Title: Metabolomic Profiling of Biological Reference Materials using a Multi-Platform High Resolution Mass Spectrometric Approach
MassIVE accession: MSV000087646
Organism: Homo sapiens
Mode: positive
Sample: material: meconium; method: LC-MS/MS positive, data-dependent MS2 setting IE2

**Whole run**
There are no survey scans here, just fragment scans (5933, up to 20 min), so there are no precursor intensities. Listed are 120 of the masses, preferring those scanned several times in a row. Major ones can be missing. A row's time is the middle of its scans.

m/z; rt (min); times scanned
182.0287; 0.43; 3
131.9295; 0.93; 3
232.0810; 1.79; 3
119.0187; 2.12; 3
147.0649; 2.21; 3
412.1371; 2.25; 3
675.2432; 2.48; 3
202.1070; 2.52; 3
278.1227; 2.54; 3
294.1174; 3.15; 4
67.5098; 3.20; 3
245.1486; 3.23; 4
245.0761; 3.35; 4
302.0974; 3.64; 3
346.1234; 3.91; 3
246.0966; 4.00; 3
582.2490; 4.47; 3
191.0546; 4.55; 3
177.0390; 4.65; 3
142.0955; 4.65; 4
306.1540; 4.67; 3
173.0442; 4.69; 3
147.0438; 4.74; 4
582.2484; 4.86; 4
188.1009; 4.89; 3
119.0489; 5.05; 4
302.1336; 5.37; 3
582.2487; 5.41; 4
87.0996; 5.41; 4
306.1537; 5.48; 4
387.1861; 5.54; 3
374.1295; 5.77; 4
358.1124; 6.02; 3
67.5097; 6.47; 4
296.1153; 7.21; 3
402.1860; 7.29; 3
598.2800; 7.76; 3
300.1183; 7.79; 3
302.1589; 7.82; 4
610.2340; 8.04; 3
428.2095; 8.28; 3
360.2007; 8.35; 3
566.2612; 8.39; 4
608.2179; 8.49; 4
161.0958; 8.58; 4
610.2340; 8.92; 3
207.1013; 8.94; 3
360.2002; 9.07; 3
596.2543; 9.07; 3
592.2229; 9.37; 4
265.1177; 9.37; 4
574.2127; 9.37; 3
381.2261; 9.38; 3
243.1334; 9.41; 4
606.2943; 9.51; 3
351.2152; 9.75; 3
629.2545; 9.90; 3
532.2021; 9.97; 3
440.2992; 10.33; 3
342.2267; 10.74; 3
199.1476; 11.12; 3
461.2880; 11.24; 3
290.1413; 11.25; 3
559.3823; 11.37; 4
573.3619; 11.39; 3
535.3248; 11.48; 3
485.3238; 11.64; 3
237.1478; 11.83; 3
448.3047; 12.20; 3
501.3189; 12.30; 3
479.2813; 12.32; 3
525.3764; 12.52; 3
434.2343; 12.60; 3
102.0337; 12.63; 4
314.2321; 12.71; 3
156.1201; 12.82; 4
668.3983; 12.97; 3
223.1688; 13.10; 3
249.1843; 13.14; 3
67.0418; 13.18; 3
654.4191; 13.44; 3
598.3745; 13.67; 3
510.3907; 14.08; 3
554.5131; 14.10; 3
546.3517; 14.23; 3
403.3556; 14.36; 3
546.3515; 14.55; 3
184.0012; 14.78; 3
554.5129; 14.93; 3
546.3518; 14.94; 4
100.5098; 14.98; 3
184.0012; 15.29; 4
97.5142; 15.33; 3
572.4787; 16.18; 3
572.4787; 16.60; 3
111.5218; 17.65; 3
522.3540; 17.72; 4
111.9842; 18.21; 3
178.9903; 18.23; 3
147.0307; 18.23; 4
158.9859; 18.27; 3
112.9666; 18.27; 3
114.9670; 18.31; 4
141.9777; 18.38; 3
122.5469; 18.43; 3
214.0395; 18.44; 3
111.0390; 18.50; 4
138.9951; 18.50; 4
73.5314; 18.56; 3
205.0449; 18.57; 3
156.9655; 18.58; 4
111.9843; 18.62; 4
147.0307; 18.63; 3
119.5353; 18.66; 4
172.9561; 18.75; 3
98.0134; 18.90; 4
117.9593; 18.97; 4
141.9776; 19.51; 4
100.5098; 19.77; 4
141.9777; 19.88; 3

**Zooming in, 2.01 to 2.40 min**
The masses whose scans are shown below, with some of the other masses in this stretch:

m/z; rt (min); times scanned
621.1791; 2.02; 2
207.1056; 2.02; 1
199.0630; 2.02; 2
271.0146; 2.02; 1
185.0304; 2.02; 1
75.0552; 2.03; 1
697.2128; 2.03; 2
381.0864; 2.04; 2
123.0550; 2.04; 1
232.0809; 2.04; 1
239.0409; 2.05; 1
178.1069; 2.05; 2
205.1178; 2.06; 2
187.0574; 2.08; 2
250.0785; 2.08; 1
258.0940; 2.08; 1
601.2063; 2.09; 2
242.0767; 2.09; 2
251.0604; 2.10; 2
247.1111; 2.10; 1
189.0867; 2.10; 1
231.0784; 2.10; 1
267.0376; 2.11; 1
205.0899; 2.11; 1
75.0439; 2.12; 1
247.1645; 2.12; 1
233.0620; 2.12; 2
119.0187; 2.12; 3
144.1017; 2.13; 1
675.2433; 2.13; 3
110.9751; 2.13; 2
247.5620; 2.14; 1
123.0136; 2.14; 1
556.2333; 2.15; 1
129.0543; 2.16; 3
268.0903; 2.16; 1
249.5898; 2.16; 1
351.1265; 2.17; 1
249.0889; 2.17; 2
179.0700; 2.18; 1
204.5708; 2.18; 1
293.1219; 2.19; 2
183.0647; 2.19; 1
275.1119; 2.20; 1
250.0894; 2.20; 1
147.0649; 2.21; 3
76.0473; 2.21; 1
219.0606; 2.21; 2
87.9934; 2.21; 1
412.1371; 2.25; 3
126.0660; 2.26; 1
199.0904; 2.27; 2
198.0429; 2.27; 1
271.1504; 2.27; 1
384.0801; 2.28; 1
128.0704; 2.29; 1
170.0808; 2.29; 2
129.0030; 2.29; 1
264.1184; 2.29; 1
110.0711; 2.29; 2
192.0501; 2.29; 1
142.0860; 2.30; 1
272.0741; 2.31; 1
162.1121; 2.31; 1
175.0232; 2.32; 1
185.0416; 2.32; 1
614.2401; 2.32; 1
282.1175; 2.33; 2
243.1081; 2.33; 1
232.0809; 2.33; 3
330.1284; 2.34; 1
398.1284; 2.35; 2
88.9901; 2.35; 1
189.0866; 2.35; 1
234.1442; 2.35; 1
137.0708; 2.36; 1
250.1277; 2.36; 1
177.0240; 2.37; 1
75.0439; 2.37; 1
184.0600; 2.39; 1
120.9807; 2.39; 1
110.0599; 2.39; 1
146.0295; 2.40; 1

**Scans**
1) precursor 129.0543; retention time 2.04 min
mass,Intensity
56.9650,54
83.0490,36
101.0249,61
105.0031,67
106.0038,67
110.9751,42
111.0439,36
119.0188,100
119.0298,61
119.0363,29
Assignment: Ion formula probably C6H9O3+. Some main peaks are unassigned, so the spectrum may be mixed.

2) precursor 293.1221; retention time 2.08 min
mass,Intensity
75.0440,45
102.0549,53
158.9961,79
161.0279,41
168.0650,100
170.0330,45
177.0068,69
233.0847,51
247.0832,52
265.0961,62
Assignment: Composition C12H21O8+; not identified further. A better scan would help confirm this. Some main peaks are unassigned, so the spectrum may be mixed.

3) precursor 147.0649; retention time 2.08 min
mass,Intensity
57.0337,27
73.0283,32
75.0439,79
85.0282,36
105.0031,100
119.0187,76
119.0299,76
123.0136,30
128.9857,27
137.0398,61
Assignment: Ion formula probably C6H11O4+. Some main peaks are unassigned, so the spectrum may be mixed.

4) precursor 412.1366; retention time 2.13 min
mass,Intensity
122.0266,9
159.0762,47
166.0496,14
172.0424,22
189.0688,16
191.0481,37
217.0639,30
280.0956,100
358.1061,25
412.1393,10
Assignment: Precursor loses 3 H2O to 358.1061, C5H8O4 to 280.0956. Fragments with one fitting formula: 159.0762 C6H11N2O3+.

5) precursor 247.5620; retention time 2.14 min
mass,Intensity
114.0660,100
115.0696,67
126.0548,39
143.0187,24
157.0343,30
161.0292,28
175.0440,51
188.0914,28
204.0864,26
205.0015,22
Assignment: Unknown.

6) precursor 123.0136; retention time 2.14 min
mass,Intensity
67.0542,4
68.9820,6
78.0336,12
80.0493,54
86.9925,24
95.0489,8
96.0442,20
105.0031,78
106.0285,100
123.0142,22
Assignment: Precursor loses H2O to 105.0031, 2 H2O to 86.9925. Fragments with one fitting formula: 78.0336 C5H4N+.

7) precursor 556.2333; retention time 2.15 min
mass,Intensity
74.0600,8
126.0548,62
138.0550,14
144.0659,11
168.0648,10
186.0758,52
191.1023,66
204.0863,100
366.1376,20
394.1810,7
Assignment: Formula candidates: C21H38N3O14+ 0.66. Top candidate: [M+H]+ of C21H37N3O14. If C21H38N3O14+: fragments: 394.1810 C15H28N3O9+, 366.1376 C14H24NO10+, 204.0863 C8H14NO5+, 191.1023 C7H15N2O4+, 186.0758 C8H12NO4+, 168.0648 C8H10NO3+, 144.0659 C6H10NO3+, 138.0550 C7H8NO2+, 126.0548 C6H8NO2+, 74.0600 C3H8NO+.

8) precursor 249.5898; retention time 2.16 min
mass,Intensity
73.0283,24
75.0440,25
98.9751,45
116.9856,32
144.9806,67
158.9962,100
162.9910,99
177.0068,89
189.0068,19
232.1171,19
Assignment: Unknown.

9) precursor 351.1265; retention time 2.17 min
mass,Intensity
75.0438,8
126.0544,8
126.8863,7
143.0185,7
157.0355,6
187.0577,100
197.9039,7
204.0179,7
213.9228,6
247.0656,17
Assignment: Fragments with one fitting formula: 126.0544 C6H8NO2+, 75.0438 C3H7O2+. Formula candidates: C12H24NaO10+ 0.08.

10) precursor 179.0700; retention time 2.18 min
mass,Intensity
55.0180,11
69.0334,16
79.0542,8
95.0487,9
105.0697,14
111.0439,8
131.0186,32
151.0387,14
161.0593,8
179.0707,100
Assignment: Precursor loses H2O to 161.0593, C2H4 to 151.0387, C2H2O3 to 105.0697. Fragments with one fitting formula: 111.0439 C6H7O2+, 105.0697 C8H9+, 95.0487 C6H7O+, 79.0542 C6H7+, 69.0334 C4H5O+, 55.0180 C3H3O+.

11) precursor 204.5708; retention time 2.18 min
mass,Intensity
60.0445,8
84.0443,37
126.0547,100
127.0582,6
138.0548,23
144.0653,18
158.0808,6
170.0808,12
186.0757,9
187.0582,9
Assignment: Unknown.

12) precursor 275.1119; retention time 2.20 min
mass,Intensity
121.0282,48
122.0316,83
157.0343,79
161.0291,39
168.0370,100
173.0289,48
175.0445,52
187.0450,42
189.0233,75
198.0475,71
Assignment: Ion formula probably C12H19O7+. Another ion of the same compound would help confirm this. Some main peaks are unassigned, so the spectrum may be mixed.

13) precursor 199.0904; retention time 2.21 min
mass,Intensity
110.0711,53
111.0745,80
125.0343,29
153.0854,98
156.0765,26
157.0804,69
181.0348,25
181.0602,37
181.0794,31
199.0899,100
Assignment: Composition C8H12N3O3+; not identified further. What was isolated is the M+1 isotope of that ion.

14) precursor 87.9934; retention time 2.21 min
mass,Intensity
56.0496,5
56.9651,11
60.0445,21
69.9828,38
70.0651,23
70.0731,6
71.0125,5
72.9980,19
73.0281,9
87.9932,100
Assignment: Precursor loses H2O to 69.9828.

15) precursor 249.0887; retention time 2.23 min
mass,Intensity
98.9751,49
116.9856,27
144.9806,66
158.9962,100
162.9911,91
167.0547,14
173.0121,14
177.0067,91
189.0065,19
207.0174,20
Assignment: No confident match or formula.

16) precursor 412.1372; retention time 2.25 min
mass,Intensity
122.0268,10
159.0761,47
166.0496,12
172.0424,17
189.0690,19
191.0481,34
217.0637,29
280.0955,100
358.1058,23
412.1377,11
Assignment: Precursor loses 3 H2O to 358.1058, C5H8O4 to 280.0955. Fragments with one fitting formula: 159.0761 C6H11N2O3+. Formula candidates: C14H26N3O9S+ 0.27.

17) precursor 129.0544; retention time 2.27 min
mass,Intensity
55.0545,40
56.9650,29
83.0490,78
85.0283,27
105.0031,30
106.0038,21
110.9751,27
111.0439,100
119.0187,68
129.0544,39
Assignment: Composition C6H9O3+; not identified further. (p = 1.00).
Peak formulas, by exact mass: 55.0545 = C4H7+ (C2H2O3 lost) | 83.0490 = C5H7O+ (CH2O2 lost) | 85.0283 = C4H5O2+ (C2H4O lost) | 111.0439 = C6H7O2+ (H2O lost) | 129.0544 = C6H9O3+ (precursor)

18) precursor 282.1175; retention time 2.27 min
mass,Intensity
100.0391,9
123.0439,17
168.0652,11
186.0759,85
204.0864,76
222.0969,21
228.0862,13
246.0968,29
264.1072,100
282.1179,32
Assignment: Likely formula C10H19NO8 ([M+H]+, ion C10H20NO8+). (p = 1.00).
Peak formulas, by exact mass: 100.0391 = C4H6NO2+ | 123.0439 = C7H7O2+ | 168.0652 = C8H10NO3+ | 186.0759 = C8H12NO4+ | 204.0864 = C8H14NO5+ (C2H6O3 lost) | 222.0969 = C8H16NO6+ (C2H4O2 lost) | 228.0862 = C10H14NO5+ (3 H2O lost) | 246.0968 = C10H16NO6+ (2 H2O lost) | 264.1072 = C10H18NO7+ (H2O lost) | 282.1179 = C10H20NO8+ (precursor)
Possible structures for C10H19NO8 [M+H]+ (probability): 4-acetamido-3,5,6,7,8-pentahydroxyoctanoic acid, CC(=O)NC(C(O)CC(=O)O)C(O)C(O)C(O)CO: 0.18 | something else: 0.82

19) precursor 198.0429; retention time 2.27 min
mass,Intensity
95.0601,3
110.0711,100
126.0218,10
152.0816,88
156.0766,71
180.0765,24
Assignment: Fragments with one fitting formula: 110.0711 C5H8N3+.

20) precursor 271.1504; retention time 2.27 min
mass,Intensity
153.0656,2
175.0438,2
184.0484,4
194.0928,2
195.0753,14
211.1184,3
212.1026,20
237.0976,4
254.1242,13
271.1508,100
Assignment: Likely formula C10H18N6O3 ([M+H]+, ion C10H19N6O3+). (p = 0.93). Class: Carboxylic acids and derivatives.
Peak formulas, by exact mass: 153.0656 = C7H9N2O2+ | 194.0928 = C9H12N3O2+ (CH7N3O lost) | 211.1184 = C9H15N4O2+ (CH4N2O lost) | 212.1026 = C9H14N3O3+ (CH5N3 lost) | 254.1242 = C10H16N5O3+ (NH3 lost) | 271.1508 = C10H19N6O3+ (precursor)
Possible structures for C10H18N6O3 [M+H]+ (probability): N=C(N)NCCCC1NC(=O)C(CC(N)=O)NC1=O (in silico): 0.13 | something else: 0.87

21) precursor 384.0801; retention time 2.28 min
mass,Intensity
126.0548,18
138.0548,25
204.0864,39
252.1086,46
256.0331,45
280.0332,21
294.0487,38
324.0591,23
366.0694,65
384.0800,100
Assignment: Precursor loses H2O to 366.0694, C2H4O2 to 324.0591. Fragments with one fitting formula: 138.0548 C7H8NO2+, 126.0548 C6H8NO2+.

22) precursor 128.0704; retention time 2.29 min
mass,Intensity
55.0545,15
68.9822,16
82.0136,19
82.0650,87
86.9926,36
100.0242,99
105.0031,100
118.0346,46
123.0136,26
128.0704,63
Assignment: Ion formula probably C6H10NO2+. Some main peaks are unassigned, so the spectrum may be mixed.

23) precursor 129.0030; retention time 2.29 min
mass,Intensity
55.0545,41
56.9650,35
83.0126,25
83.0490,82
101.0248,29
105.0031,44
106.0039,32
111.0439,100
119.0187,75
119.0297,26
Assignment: No confident match or formula.

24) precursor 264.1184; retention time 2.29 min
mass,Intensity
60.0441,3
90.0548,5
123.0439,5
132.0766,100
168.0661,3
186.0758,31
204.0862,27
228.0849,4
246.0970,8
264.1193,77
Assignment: Ion formula probably C9H18N3O6+. (p = 0.76). Class: Carboxylic acids and derivatives.
Peak formulas, by exact mass: 90.0548 = C3H8NO2+ | 123.0439 = C7H7O2+ | 132.0766 = C4H10N3O2+ | 186.0758 = C8H12NO4+ (CH6N2O2 lost) | 204.0862 = C8H14NO5+ (CH4N2O lost) | 264.1193 = C9H18N3O6+ (precursor)

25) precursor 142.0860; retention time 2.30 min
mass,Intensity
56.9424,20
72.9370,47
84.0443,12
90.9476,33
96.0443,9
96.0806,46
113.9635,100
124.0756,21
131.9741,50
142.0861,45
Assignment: Ion formula probably C7H12NO2+. Some main peaks are unassigned, so the spectrum may be mixed.

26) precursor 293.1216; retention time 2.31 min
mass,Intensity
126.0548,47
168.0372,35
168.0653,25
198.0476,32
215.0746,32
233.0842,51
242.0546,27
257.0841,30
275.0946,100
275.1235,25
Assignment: Precursor loses C6H6 to 215.0746. Fragments with one fitting formula: 168.0653 C8H10NO3+, 126.0548 C6H8NO2+.

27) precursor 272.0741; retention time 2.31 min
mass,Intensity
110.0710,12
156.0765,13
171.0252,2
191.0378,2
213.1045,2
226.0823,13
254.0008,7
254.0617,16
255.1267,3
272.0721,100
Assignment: Fragments with one fitting formula: 156.0765 C6H10N3O2+, 110.0710 C5H8N3+.

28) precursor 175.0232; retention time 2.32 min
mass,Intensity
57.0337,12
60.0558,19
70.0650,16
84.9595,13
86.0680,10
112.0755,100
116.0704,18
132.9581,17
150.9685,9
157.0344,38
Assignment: Fragments with one fitting formula: 57.0337 C3H5O+.

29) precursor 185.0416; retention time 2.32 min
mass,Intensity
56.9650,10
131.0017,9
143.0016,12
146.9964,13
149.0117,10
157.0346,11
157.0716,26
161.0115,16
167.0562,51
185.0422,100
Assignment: Ion formula probably C6H10NaO5+. A better scan would help confirm this. Some main peaks are unassigned, so the spectrum may be mixed.

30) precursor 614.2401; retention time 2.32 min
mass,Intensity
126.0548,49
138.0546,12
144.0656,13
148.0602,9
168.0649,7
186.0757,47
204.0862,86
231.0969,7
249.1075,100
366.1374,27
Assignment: Ion formula probably C23H40N3O16+. (p = 0.51).
Peak formulas, by exact mass: 126.0548 = C6H8NO2+ | 138.0546 = C7H8NO2+ | 144.0656 = C6H10NO3+ | 148.0602 = C5H10NO4+ | 168.0649 = C8H10NO3+ | 186.0757 = C8H12NO4+ | 204.0862 = C8H14NO5+ | 231.0969 = C9H15N2O5+ | 249.1075 = C9H17N2O6+
Possible structures for C23H39N3O16 [M+H]+ (probability): CC(=O)NC1C(OC(C)C(N)C(=O)O)OC(COC2(C(=O)O)CC(O)C(NC(C)=O)C(C(O)C(O)CO)O2)C(O)C1O: 0.34 | something else: 0.66

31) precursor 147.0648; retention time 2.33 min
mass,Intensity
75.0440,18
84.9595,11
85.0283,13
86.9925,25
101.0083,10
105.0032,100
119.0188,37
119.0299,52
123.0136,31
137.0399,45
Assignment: Ion formula probably C6H11O4+. Some main peaks are unassigned, so the spectrum may be mixed.

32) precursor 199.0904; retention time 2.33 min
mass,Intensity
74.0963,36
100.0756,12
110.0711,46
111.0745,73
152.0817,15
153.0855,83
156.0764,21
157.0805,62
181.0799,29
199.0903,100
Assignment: Composition C8H12N3O3+; not identified further. What was isolated is the M+1 isotope of that ion.

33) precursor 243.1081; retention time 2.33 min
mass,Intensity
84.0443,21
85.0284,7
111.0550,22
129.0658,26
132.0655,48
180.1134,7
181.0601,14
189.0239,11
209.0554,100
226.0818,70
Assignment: Composition C9H15N4O4+; not identified further. (p = 0.99). Class: Carboxylic acids and derivatives.
Peak formulas, by exact mass: 84.0443 = C4H6NO+ | 85.0284 = C4H5O2+ | 111.0550 = C5H7N2O+ | 129.0658 = C5H9N2O2+ | 132.0655 = C5H10NO3+ | 181.0601 = C8H9N2O3+ (CH6N2O lost) | 226.0818 = C9H12N3O4+ (NH3 lost)

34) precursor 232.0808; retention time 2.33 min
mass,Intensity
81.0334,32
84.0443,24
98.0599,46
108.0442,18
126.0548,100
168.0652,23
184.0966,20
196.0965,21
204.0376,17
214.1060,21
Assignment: Composition C9H14NO6+; not identified further. (p = 1.00).
Peak formulas, by exact mass: 81.0334 = C5H5O+ | 84.0443 = C4H6NO+ | 98.0599 = C5H8NO+ | 108.0442 = C6H6NO+ | 126.0548 = C6H8NO2+ | 168.0652 = C8H10NO3+ (CH2O2 + H2O lost)
Possible structures (probability): CC(=O)N(C=O)C1C(O)OC(CO)C(O)C1O as [M+H-H2O]+: 0.22 | (5-acetamido-3,4,6-trihydroxyoxan-2-yl)methyl formate, CC(=O)NC1C(O)OC(COC=O)C(O)C1O as [M+H-H2O]+: 0.05 | CC(=O)NC1C2OC(COC=O)C(O2)C1O as [M+H]+: 0.04 | CC(=O)NC1C(C(=O)O)OC(CO)C(O)C1O as [M+H-H2O]+: 0.04 | something else: 0.65

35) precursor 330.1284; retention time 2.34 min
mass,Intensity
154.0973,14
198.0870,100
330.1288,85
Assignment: Ion formula probably C13H20N3O7+. (p = 0.68).
Peak formulas, by exact mass: 154.0973 = C7H12N3O+ | 198.0870 = C8H12N3O3+ | 330.1288 = C13H20N3O7+ (precursor)

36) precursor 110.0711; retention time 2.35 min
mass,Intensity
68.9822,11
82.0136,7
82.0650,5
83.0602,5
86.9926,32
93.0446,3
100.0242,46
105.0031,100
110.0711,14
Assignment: Likely formula C5H7N3 ([M+H]+, ion C5H8N3+). Some main peaks are unassigned, so the spectrum may be mixed.

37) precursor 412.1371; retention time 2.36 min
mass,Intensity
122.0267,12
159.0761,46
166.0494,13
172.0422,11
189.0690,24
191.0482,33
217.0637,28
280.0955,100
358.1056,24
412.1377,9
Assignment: Precursor loses 3 H2O to 358.1056, C5H8O4 to 280.0955. Fragments with one fitting formula: 159.0761 C6H11N2O3+. Formula candidates: C14H26N3O9S+ 0.19.

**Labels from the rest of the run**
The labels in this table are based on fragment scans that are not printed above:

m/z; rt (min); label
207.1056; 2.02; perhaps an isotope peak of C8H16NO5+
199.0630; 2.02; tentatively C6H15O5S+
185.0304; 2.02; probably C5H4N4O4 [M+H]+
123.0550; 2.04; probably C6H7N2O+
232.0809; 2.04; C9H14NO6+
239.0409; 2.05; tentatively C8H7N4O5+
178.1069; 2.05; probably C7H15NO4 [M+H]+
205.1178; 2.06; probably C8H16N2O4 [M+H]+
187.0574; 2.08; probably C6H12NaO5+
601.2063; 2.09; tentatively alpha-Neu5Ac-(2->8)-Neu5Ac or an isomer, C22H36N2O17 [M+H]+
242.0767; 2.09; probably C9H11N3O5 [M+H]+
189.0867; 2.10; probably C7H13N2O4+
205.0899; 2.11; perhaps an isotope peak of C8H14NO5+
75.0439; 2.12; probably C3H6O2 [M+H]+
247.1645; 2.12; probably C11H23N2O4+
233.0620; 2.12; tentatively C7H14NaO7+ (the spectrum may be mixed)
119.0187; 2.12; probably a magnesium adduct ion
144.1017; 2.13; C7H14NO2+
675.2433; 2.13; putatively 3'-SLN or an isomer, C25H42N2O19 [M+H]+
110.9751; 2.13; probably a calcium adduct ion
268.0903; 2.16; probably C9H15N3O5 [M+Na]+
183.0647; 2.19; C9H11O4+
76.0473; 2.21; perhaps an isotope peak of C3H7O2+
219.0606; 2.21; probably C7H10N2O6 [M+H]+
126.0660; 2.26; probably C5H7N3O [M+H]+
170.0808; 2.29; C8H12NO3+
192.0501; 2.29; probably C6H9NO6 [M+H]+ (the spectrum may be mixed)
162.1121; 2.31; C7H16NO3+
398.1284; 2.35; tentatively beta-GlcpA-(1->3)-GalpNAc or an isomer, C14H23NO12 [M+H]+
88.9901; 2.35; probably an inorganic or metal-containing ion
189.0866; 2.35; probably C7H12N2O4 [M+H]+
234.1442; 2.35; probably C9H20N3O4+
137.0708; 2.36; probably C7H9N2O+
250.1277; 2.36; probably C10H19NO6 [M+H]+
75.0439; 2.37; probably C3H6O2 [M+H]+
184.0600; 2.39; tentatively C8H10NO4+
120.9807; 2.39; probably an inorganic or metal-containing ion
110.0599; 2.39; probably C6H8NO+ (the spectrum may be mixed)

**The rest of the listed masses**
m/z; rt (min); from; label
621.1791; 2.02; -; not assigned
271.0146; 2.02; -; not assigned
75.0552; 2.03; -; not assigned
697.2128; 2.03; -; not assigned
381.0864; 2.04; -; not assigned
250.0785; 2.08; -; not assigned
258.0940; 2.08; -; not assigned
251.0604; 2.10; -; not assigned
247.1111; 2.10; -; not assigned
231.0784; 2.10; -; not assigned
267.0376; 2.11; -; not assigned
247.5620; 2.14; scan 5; not assigned
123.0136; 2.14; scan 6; not assigned
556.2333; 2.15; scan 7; not assigned
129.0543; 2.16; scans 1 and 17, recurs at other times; tentatively C6H9O3+ (the spectrum may be mixed) (perhaps background, or a peak's tail)
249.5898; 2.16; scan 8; not assigned
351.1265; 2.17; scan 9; not assigned
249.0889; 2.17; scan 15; not assigned
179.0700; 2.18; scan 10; not assigned
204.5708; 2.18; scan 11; not assigned
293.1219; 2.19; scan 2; probably C12H21O8+ (the spectrum may be mixed)
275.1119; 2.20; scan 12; tentatively C12H19O7+ (the spectrum may be mixed)
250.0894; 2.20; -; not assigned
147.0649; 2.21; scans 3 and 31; tentatively C6H11O4+ (the spectrum may be mixed)
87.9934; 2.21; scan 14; not assigned
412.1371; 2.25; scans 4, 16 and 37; not assigned
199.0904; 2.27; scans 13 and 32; perhaps an isotope peak of C8H12N3O3+
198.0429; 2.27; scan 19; not assigned
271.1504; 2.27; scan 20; probably C10H18N6O3 [M+H]+
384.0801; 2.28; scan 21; not assigned
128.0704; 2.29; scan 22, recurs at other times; tentatively C6H10NO2+ (the spectrum may be mixed) (perhaps background, or a peak's tail)
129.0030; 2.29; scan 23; not assigned
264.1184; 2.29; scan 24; tentatively C9H18N3O6+
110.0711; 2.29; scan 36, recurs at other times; probably C5H7N3 [M+H]+ (the spectrum may be mixed) (perhaps background, or a peak's tail)
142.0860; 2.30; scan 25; tentatively C7H12NO2+ (the spectrum may be mixed)
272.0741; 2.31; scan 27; not assigned
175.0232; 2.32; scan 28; not assigned
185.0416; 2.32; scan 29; tentatively C6H10NaO5+ (the spectrum may be mixed)
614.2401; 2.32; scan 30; tentatively C23H40N3O16+
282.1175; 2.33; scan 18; probably C10H19NO8 [M+H]+
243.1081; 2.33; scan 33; C9H15N4O4+
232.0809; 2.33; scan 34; C9H14NO6+
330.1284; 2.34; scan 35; tentatively C13H20N3O7+
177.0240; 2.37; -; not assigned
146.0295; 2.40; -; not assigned